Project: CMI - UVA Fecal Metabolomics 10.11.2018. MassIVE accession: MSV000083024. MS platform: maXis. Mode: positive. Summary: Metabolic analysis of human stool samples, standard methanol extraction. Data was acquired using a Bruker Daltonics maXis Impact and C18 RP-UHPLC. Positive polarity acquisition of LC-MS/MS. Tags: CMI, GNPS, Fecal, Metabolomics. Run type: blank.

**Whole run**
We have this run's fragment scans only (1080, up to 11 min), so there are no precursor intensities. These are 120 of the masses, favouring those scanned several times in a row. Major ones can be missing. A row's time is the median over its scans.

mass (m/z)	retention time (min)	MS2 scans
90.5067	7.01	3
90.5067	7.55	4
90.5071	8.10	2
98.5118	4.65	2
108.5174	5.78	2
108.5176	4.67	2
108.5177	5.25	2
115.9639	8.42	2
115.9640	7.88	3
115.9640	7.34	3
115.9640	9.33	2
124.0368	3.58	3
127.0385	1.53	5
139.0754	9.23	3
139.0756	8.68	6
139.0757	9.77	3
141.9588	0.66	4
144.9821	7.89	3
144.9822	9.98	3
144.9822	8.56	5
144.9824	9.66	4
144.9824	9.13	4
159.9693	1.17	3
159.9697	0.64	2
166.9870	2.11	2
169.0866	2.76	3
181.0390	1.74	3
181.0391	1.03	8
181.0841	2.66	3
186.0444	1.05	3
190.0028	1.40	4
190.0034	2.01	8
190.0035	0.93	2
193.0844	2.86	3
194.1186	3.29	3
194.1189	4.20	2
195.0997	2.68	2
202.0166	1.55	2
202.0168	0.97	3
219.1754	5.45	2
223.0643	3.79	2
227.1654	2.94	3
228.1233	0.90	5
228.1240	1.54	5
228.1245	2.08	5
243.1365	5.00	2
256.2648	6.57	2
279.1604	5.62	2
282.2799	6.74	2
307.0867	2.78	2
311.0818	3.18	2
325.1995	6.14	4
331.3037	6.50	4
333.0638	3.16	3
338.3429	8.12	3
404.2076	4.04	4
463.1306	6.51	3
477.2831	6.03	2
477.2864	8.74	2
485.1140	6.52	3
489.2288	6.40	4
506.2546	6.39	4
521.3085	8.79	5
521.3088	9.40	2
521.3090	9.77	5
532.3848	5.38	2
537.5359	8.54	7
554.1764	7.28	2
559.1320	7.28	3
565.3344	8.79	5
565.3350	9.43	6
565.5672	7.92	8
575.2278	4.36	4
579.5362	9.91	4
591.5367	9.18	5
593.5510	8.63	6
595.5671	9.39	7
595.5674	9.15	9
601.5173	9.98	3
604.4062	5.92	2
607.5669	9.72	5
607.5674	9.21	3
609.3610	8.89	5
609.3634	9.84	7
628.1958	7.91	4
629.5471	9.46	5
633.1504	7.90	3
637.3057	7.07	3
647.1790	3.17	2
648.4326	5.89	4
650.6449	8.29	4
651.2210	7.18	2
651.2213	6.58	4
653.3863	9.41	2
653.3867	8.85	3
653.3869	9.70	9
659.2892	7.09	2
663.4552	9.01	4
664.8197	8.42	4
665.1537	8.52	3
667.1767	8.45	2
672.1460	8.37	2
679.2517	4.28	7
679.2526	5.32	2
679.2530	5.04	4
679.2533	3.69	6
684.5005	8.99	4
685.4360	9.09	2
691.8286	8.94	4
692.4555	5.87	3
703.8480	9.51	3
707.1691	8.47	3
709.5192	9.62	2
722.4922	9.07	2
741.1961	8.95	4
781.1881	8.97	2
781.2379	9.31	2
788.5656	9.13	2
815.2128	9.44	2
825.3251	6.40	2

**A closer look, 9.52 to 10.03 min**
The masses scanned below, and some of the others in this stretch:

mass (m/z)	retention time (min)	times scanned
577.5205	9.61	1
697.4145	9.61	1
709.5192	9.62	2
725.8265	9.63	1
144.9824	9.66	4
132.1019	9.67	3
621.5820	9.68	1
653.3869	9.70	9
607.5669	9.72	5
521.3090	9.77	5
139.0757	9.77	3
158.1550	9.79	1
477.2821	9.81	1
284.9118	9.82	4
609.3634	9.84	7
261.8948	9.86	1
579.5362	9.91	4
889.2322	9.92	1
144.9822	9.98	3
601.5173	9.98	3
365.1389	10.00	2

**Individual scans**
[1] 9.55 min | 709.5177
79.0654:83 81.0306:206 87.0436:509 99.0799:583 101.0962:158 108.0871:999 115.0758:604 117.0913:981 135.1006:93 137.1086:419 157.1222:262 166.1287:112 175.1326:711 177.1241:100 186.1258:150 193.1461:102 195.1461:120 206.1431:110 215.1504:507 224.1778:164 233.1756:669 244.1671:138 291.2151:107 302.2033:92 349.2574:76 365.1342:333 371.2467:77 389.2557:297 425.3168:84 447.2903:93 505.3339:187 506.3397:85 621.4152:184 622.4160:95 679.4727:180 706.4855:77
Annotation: Small ions: 137.1086 C8H13N2+, 135.1006 C6H15O3+, 87.0436 C4H7O2+.

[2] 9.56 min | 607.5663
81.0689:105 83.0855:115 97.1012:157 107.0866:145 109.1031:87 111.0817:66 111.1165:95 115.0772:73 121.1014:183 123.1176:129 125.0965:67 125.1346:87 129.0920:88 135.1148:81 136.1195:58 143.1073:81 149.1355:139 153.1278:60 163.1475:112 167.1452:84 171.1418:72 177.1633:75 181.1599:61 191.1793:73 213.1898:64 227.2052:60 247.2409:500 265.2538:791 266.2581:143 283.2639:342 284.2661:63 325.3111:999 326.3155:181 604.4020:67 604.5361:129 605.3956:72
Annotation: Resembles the [M+H]+ spectrum of DG 36:2 (m/z 621.5453); the precursor differs by +H2 -O. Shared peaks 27, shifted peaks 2. Likely C39H74O4, observed as [M+H]+. The scaffold is a hypothesis.
Assigned peaks: m/z 81.0689 C6H9+ | m/z 83.0855 C6H11+ | m/z 97.1012 C7H13+ | m/z 111.1165 C8H15+ | m/z 121.1014 C9H13+ | m/z 123.1176 C9H15+ | m/z 125.0965 C8H13O+ | m/z 153.1278 C10H17O+ | m/z 163.1475 C12H19+ | m/z 177.1633 C13H21+ | m/z 181.1599 C12H21O+ | m/z 191.1793 C14H23+ | m/z 247.2409 C18H31+ | m/z 265.2538 C18H33O+ | m/z 283.2639 C18H35O2+ | m/z 325.3111 C21H41O2+

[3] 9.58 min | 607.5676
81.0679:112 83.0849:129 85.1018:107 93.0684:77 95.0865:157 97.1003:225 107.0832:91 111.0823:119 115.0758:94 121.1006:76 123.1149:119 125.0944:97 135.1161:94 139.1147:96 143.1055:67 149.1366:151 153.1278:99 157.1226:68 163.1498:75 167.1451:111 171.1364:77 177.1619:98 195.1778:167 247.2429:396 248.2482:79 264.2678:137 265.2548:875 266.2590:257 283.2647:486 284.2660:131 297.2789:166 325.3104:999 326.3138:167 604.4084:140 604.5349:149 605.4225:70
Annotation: Composition C39H75O4+; not identified further.
Assigned peaks: m/z 83.0849 C6H11+ | m/z 85.1018 C6H13+ | m/z 95.0865 C7H11+ | m/z 97.1003 C7H13+ | m/z 115.0758 C6H11O2+ | m/z 121.1006 C9H13+ | m/z 135.1161 C10H15+ | m/z 153.1278 C10H17O+ | m/z 157.1226 C9H17O2+ | m/z 247.2429 C18H31+ | m/z 265.2548 C18H33O+ | m/z 283.2647 C18H35O2+ | m/z 297.2789 C19H37O2+ | m/z 325.3104 C21H41O2+

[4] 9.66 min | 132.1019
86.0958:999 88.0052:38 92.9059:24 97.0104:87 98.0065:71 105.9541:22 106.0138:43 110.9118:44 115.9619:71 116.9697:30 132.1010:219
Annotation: Tentatively Leucine, CC(C)CC(N)C(=O)O or a related isomer (C6H13NO2, [M+H]+).
Assigned peaks: m/z 86.0958 C5H12N+ (CH2O2 lost) | m/z 132.1010 C6H14NO2+ precursor

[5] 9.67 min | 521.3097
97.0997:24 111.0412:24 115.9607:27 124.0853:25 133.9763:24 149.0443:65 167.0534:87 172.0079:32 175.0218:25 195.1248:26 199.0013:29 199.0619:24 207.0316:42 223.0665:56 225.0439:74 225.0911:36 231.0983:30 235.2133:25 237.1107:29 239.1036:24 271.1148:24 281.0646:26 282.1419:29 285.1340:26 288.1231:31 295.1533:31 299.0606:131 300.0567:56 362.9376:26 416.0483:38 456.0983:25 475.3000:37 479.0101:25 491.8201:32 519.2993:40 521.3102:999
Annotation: Likely siloxane background ion. This scan alone may not settle the call.

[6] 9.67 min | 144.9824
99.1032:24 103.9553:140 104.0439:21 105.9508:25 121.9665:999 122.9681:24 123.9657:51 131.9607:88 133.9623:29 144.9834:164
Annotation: Likely inorganic or metal-containing ion.

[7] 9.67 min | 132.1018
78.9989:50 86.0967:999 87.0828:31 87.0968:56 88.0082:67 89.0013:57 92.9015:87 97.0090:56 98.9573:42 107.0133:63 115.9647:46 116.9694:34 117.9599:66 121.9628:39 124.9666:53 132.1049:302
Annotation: Ion C6H14NO2+, likely [M+H]+ of C6H13NO2; structure open.
Candidates for C6H13NO2 [M+H]+, with the chance of each: Leucine, CC(C)CC(N)C(=O)O: 0.13 | Isoleucine, CCC(C)C(N)C(=O)O: 0.06 | Norleucine, CCCCC(N)C(=O)O: 0.04 | not listed: 0.77
Assigned peaks: m/z 86.0967 C5H12N+ (CH2O2 lost)

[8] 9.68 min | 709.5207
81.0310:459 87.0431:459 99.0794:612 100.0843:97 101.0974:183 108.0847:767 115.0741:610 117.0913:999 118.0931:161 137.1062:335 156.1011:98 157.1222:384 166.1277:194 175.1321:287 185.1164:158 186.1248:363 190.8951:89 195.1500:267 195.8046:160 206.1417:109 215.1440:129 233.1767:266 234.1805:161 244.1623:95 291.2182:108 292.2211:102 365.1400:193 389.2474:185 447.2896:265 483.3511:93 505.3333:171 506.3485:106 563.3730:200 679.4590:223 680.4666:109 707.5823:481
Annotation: Small ions: 101.0974 C6H13O+, 87.0431 C4H7O2+.

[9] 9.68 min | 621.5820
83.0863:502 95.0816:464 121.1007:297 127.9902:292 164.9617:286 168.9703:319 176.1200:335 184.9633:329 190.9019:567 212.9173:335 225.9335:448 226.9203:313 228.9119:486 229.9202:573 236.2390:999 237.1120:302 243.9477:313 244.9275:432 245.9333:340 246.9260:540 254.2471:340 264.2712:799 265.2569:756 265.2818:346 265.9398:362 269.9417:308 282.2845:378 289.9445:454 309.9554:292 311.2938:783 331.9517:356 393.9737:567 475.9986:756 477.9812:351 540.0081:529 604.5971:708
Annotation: Ion formula probably C40H77O4+.

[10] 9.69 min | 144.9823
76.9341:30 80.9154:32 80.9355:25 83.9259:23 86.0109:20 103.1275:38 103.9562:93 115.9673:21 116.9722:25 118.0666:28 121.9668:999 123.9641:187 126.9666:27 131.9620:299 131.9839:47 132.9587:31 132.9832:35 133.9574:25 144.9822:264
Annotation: Likely inorganic or metal-containing ion.

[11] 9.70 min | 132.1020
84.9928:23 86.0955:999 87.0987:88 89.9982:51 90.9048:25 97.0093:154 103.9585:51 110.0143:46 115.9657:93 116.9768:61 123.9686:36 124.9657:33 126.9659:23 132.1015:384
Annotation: Tentatively Leucine, CC(C)CC(N)C(=O)O or a related isomer (C6H13NO2, [M+H]+).
Assigned peaks: m/z 86.0955 C5H12N+ (CH2O2 lost) | m/z 132.1015 C6H14NO2+ precursor

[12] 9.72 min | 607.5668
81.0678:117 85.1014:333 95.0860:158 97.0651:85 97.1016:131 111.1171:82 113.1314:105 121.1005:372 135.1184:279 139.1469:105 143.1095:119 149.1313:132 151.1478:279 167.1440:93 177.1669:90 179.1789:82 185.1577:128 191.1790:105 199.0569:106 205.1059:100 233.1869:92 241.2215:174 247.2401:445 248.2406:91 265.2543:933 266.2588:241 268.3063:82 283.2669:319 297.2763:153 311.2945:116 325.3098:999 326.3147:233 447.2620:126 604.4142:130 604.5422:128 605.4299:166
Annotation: Ion formula probably C39H75O4+.
Assigned peaks: m/z 85.1014 C6H13+ | m/z 95.0860 C7H11+ | m/z 97.0651 C6H9O+ | m/z 97.1016 C7H13+ | m/z 111.1171 C8H15+ | m/z 113.1314 C8H17+ | m/z 121.1005 C9H13+ | m/z 151.1478 C11H19+ | m/z 167.1440 C11H19O+ | m/z 179.1789 C13H23+ | m/z 191.1790 C14H23+ | m/z 265.2543 C18H33O+ | m/z 311.2945 C20H39O2+ | m/z 325.3098 C21H41O2+

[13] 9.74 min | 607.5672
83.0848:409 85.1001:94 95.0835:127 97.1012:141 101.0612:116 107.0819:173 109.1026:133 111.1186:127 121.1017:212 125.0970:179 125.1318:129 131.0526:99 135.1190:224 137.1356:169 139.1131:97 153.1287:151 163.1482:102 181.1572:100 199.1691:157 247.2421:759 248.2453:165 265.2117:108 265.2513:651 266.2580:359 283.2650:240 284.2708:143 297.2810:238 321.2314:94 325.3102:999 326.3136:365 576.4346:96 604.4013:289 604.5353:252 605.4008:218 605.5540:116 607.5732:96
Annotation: Composition C39H75O4+; not identified further.
Assigned peaks: m/z 83.0848 C6H11+ | m/z 85.1001 C6H13+ | m/z 97.1012 C7H13+ | m/z 109.1026 C8H13+ | m/z 121.1017 C9H13+ | m/z 125.0970 C8H13O+ | m/z 125.1318 C9H17+ | m/z 139.1131 C9H15O+ | m/z 153.1287 C10H17O+ | m/z 163.1482 C12H19+ | m/z 199.1691 C12H23O2+ | m/z 247.2421 C18H31+ | m/z 265.2513 C18H33O+ | m/z 283.2650 C18H35O2+ | m/z 297.2810 C19H37O2+ | m/z 325.3102 C21H41O2+ | m/z 607.5732 C39H75O4+ precursor

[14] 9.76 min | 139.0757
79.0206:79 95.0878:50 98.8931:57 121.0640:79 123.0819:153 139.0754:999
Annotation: Ion C8H11O2+, likely [M+H]+ of C8H10O2; structure open.

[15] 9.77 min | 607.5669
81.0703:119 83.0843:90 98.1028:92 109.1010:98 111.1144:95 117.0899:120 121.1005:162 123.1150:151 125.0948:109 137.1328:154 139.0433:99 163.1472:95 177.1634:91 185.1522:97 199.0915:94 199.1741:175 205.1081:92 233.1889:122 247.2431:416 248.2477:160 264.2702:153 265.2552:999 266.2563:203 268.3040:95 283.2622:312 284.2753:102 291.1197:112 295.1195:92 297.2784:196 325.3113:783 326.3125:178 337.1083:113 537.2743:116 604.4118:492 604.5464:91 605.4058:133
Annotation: Composition C39H75O4+; not identified further. Much of the strong signal is not assigned to this ion.

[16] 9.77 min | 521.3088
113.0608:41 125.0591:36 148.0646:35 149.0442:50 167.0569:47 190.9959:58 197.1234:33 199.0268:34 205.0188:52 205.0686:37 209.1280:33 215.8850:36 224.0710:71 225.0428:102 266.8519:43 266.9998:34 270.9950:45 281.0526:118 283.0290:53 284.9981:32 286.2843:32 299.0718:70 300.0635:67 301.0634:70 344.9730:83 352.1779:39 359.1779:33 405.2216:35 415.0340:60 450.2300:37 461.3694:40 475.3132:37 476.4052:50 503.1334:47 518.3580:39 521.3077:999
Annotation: Likely siloxane background ion. This scan alone may not settle the call.

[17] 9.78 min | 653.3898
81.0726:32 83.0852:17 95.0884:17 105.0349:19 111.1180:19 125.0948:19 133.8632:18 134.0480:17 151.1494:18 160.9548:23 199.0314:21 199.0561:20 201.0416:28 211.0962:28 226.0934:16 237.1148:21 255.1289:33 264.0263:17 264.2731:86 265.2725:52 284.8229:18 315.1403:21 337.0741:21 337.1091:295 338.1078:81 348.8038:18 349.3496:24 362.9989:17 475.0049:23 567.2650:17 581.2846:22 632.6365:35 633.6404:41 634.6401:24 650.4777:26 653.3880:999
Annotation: Small ions: 151.1494 C11H19+, 111.1180 C8H15+, 83.0852 C6H11+.

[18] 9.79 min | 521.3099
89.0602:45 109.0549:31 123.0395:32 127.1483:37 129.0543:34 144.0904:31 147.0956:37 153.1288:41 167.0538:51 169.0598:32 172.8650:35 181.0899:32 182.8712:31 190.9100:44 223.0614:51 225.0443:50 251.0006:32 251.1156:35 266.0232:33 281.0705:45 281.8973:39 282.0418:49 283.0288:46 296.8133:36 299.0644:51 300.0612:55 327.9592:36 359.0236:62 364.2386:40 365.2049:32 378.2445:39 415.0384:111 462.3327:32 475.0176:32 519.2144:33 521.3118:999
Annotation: Likely siloxane background ion. This scan alone may not settle the call.

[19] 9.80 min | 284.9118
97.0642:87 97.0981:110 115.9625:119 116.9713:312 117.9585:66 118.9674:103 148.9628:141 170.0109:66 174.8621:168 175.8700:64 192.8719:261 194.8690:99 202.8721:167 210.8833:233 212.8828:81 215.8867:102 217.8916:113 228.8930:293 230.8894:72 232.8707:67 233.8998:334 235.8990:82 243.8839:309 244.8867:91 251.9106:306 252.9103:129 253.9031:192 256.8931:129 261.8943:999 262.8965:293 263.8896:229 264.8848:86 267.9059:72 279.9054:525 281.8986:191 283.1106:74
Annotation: Likely inorganic or metal-containing ion. This scan alone may not settle the call.

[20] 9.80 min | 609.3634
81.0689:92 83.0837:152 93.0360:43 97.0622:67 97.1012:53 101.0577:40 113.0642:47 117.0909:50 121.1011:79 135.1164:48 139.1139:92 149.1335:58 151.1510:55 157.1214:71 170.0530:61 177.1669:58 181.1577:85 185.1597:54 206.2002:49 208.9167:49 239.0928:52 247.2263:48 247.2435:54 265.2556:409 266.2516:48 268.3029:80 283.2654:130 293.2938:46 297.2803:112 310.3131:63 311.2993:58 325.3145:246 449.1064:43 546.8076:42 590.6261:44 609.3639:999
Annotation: Small ions: 149.1335 C11H17+, 121.1011 C9H13+, 97.1012 C7H13+.

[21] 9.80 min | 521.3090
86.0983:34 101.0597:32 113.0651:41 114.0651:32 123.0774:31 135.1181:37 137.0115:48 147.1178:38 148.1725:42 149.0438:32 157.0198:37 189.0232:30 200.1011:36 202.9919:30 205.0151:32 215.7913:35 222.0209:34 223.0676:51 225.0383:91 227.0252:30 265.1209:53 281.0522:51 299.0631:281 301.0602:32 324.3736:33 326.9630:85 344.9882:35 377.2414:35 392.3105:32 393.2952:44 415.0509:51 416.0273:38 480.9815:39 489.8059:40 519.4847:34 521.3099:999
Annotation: Small ions: 147.1178 C11H15+, 135.1181 C10H15+.

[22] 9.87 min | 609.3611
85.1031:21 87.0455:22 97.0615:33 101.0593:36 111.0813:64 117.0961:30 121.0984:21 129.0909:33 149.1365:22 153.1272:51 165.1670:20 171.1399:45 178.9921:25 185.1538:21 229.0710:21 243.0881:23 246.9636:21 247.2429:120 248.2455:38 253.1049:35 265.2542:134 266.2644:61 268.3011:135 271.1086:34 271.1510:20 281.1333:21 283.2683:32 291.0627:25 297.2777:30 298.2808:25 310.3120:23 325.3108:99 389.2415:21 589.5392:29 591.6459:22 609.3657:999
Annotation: Small ions: 111.0813 C7H11O+, 87.0455 C4H7O2+.

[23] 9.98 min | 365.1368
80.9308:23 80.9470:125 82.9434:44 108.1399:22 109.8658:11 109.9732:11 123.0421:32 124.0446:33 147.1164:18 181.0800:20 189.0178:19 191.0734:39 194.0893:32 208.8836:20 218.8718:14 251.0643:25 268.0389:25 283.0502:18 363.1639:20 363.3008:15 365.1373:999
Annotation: Ion formula probably C20H22NaO5+. This scan alone may not settle the call.

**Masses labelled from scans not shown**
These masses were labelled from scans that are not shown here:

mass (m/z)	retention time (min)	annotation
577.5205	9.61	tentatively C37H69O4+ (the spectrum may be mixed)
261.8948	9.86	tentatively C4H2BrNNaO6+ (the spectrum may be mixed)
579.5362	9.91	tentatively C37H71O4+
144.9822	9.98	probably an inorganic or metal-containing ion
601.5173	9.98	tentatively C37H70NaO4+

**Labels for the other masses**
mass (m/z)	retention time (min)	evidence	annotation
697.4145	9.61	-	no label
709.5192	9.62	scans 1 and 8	no label
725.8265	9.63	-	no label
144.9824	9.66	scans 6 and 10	probably an inorganic or metal-containing ion
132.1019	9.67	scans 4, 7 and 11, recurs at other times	tentatively Leucine or an isomer, C6H13NO2 [M+H]+ (perhaps background, or a peak's tail)
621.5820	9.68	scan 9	tentatively C40H77O4+
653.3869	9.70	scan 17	no label
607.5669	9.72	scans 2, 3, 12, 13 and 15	probably C39H74O4 [M+H]+
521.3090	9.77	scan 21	no label
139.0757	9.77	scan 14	probably C8H10O2 [M+H]+
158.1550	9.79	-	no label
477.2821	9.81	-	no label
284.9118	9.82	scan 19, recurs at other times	probably an inorganic or metal-containing ion (perhaps background, or a peak's tail)
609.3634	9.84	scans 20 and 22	no label
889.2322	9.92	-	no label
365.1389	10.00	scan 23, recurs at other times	tentatively C20H22NaO5+ (perhaps background, or a peak's tail)